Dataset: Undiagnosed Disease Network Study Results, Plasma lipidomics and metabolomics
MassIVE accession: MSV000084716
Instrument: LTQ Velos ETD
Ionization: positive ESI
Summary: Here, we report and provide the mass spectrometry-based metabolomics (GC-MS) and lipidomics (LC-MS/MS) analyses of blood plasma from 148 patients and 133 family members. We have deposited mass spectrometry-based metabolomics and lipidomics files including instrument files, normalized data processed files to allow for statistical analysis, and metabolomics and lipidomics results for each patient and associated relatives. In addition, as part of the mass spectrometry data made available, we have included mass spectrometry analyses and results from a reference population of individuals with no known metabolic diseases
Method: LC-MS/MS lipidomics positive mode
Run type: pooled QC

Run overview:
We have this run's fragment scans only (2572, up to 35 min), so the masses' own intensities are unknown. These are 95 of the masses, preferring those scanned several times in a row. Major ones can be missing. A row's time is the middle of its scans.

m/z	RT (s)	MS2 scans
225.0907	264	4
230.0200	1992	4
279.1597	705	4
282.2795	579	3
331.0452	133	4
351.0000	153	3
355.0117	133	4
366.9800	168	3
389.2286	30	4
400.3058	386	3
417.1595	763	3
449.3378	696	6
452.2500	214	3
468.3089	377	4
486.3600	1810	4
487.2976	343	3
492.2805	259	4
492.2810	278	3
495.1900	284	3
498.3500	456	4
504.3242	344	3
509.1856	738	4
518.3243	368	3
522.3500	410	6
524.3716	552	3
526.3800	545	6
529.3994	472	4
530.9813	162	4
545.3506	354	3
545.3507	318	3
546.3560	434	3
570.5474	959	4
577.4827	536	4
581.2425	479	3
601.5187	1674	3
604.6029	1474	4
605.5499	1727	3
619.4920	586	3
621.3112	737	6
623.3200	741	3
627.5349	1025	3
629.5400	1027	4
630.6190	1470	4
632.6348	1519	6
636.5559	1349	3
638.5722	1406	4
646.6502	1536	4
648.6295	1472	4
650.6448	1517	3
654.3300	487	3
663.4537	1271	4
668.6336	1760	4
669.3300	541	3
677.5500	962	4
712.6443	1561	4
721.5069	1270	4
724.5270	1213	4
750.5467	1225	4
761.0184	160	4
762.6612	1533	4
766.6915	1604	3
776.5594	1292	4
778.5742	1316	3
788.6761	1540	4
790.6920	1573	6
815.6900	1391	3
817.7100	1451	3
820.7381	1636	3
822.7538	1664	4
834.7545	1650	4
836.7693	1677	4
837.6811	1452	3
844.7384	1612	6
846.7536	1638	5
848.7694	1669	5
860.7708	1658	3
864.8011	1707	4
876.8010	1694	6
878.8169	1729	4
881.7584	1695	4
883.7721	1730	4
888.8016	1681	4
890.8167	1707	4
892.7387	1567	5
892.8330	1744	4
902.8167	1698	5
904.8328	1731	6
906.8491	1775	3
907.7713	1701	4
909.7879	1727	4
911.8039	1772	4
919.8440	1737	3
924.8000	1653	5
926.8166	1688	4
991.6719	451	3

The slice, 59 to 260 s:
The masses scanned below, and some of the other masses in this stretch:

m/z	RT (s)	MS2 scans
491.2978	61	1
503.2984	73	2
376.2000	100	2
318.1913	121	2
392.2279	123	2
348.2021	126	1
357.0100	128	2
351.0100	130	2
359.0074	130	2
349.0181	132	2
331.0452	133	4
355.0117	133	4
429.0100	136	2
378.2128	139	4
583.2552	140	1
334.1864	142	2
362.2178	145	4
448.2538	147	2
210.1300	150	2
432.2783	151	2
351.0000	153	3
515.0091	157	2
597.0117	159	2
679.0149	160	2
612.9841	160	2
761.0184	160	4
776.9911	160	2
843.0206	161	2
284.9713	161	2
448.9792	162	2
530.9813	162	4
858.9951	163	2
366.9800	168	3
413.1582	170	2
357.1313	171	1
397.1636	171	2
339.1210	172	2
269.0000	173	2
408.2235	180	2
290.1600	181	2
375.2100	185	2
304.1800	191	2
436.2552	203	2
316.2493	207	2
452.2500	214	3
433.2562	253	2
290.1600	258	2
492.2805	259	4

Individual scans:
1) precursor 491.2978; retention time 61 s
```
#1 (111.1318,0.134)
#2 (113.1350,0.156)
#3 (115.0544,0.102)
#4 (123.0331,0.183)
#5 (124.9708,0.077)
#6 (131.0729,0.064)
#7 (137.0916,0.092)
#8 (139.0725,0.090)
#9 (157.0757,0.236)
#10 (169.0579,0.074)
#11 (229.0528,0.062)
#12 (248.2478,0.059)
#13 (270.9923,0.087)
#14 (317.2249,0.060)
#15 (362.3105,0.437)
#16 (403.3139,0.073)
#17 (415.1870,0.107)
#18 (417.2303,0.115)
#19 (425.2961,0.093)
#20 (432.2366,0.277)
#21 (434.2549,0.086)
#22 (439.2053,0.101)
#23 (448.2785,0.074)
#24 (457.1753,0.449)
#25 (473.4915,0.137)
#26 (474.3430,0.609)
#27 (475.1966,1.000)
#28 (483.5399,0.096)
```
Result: Fragments with one fitting formula: 157.0757 C10H9N2+, 115.0544 C9H7+.

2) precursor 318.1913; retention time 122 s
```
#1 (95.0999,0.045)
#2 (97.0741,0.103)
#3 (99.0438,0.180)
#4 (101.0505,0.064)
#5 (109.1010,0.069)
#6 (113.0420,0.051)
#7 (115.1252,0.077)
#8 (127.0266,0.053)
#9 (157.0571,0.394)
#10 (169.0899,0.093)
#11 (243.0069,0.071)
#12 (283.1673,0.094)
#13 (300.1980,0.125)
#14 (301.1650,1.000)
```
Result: Ion formula probably C15H28NO6+. This scan alone may not settle the call.
Assigned peaks:
  99.0438: C5H7O2+
  109.1010: C8H13+
  301.1650: C15H25O6+ (loss of NH3)

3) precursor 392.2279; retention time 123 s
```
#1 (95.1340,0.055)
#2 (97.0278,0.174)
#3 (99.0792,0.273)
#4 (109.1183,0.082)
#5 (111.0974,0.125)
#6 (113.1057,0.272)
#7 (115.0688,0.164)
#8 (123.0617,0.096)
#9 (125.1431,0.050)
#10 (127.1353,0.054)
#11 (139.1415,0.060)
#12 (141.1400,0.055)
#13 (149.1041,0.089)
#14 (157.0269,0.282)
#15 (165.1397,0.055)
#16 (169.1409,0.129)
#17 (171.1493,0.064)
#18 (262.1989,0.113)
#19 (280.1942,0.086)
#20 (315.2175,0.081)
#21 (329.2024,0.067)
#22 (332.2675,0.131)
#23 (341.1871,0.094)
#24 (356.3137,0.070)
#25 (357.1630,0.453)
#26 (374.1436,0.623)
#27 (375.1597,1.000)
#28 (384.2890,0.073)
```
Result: Ion formula probably C18H34NO8+. This scan alone may not settle the call.

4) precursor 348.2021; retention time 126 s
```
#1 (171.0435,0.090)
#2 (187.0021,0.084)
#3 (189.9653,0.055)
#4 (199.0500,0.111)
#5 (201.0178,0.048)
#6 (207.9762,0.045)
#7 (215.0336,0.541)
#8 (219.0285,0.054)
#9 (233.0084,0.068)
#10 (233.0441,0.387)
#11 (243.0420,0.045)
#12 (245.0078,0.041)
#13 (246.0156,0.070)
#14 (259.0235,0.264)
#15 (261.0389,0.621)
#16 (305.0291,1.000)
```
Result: Ion formula probably C16H30NO7+. This scan alone may not settle the call. Much of the strong signal is not assigned to this ion.

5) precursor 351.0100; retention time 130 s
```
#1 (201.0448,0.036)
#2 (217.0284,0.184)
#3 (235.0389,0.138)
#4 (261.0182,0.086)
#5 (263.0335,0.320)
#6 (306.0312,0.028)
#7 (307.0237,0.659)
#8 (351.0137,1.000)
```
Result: Likely iron adduct ion: FeC12H16O7Na+.

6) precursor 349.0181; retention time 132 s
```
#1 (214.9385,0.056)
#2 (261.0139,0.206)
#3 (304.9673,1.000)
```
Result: Reads as inorganic or metal-containing ion.

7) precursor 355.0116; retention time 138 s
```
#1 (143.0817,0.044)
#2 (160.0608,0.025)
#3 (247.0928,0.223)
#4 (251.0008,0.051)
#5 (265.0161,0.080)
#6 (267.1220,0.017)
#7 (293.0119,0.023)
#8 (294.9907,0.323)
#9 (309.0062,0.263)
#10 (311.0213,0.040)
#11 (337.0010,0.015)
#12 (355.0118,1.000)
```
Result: Mass differences fit CO2 to 311.0213, CH2O2 to 309.0062, C2H4O2 to 294.9907. Fragments with one fitting formula: 143.0817 C6H11N2O2+.

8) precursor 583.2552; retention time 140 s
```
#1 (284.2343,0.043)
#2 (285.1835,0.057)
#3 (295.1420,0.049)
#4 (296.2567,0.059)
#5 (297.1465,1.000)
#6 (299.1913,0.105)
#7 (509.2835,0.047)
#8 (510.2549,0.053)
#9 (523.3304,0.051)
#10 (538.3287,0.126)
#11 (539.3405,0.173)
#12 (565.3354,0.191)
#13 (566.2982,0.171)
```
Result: Ion formula probably C33H35N4O6+. This scan alone may not settle the call.
Assigned peaks:
  297.1465: C17H19N3O2+•

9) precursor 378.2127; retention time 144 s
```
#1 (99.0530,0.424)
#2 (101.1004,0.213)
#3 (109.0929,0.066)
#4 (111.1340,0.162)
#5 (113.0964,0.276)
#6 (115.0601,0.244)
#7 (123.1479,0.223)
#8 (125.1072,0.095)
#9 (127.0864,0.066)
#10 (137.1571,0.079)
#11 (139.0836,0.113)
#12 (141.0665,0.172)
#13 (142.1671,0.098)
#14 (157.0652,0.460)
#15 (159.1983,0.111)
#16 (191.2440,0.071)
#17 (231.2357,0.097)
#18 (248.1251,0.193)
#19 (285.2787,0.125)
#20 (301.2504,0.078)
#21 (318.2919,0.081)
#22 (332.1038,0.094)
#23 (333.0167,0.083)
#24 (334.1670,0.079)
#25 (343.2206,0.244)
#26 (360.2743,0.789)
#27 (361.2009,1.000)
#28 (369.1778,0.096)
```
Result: Fragments with one fitting formula: 141.0665 C6H9N2O2+, 125.1072 C7H13N2+, 113.0964 C7H13O+.

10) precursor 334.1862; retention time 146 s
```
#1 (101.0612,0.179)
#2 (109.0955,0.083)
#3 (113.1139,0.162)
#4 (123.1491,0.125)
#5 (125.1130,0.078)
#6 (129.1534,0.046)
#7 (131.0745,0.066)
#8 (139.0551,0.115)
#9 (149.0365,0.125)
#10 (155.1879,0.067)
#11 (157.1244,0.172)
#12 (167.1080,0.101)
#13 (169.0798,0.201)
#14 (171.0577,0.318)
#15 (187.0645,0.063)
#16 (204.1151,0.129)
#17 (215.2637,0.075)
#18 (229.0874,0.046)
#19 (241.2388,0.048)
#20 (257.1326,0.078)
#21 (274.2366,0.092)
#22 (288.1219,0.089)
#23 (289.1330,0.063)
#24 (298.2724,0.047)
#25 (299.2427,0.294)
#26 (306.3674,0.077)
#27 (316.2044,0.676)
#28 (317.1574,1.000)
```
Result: The ion is C15H28NO7+. This scan alone may not settle the call.

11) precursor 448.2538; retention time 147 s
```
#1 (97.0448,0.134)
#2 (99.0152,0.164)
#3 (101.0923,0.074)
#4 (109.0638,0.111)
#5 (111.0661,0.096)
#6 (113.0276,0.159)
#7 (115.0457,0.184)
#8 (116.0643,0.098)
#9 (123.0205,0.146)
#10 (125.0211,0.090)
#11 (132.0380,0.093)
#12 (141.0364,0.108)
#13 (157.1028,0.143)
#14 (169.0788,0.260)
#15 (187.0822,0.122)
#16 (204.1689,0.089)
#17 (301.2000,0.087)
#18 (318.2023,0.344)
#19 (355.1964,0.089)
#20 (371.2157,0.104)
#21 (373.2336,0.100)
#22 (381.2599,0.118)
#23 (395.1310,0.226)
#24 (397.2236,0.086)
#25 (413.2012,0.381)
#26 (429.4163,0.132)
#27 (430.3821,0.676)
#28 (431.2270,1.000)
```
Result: Mass differences fit NH3 to 431.2270. Fragments with one fitting formula: 111.0661 C4H7N4+.

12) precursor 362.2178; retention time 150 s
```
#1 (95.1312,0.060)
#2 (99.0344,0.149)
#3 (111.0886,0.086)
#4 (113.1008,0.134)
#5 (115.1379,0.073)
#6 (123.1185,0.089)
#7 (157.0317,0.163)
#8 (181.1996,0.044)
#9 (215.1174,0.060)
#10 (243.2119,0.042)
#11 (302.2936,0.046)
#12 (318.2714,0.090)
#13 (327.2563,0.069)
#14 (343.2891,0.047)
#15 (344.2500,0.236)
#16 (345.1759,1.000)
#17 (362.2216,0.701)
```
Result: The ion is C17H32NO7+. This scan alone may not settle the call.

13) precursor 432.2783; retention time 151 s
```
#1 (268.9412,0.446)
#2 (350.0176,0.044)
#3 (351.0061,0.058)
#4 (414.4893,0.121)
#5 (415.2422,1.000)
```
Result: The ion is C18H42NO10+. This scan alone may not settle the call.

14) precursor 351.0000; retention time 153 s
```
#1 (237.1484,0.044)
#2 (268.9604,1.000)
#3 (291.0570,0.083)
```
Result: Likely salt cluster ion: C8H12O8Na5+. This scan alone may not settle the call.

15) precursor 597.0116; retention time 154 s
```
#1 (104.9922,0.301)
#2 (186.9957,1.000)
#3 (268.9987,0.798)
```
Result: Likely salt cluster ion: C14H21O14Na8+.

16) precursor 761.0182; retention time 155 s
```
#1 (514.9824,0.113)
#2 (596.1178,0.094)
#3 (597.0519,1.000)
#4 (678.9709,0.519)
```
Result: Likely salt cluster ion: C18H27O18Na10+. This scan alone may not settle the call.

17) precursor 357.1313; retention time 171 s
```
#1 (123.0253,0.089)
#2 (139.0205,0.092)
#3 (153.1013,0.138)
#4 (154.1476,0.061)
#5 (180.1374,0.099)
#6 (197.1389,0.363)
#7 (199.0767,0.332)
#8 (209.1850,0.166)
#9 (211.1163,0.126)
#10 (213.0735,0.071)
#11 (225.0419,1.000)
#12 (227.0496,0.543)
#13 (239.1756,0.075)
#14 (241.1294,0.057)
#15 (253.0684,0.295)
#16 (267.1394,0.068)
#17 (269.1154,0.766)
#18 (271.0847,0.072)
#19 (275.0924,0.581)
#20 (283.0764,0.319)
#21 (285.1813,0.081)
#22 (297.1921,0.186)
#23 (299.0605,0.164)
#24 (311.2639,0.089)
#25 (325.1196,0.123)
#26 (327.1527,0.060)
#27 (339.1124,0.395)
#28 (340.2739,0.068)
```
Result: Ion formula probably C12H25N2O8S+. This scan alone may not settle the call.

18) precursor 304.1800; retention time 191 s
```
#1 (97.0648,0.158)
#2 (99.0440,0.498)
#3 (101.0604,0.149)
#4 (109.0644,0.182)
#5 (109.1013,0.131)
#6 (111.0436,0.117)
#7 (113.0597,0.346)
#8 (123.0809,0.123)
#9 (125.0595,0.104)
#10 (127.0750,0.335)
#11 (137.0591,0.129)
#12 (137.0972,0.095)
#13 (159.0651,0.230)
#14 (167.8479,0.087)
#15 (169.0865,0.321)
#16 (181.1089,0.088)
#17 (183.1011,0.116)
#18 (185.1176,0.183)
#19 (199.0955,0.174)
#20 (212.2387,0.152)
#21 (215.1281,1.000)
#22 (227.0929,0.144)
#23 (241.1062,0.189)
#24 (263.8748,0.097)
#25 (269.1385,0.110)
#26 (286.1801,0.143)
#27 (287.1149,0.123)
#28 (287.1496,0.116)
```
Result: Fragments with one fitting formula: 123.0809 C8H11O+, 113.0597 C6H9O2+, 109.1013 C8H13+, 101.0604 C5H9O2+, 99.0440 C5H7O2+, 97.0648 C6H9O+.

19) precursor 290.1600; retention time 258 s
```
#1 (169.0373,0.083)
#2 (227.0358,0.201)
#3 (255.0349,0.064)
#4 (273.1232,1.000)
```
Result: The ion is C13H24NO6+. This scan alone may not settle the call.

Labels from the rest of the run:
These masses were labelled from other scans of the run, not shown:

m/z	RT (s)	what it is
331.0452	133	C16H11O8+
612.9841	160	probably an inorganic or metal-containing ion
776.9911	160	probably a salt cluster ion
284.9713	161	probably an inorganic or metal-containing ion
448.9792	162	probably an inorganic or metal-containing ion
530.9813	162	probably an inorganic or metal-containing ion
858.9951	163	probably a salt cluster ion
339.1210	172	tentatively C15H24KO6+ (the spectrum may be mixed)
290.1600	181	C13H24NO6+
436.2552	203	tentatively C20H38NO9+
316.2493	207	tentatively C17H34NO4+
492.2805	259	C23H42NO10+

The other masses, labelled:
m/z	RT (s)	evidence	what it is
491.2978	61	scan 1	unassigned
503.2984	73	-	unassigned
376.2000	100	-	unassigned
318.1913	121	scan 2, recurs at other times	tentatively C15H28NO6+ (perhaps background, or a peak's tail)
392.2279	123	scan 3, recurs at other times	tentatively C18H34NO8+ (perhaps background, or a peak's tail)
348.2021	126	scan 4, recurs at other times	tentatively C16H30NO7+ (the spectrum may be mixed) (perhaps background, or a peak's tail)
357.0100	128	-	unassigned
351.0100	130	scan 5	probably an iron adduct ion
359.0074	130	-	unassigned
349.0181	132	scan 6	probably an inorganic or metal-containing ion
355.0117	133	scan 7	unassigned
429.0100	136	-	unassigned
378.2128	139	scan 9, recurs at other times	unassigned (perhaps background, or a peak's tail)
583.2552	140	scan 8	tentatively C33H35N4O6+
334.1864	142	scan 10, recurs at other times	probably C15H28NO7+ (perhaps background, or a peak's tail)
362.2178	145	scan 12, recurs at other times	probably C17H32NO7+ (perhaps background, or a peak's tail)
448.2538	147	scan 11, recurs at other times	unassigned (perhaps background, or a peak's tail)
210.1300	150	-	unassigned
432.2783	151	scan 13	probably C18H42NO10+
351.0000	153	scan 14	probably a salt cluster ion
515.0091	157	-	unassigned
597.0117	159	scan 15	probably a salt cluster ion
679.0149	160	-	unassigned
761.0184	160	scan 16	probably a salt cluster ion
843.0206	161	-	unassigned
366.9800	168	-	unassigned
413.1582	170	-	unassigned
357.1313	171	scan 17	tentatively C12H25N2O8S+
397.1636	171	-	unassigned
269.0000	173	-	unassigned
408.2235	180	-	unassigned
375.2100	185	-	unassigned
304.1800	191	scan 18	unassigned
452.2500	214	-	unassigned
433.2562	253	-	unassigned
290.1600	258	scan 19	probably C13H24NO6+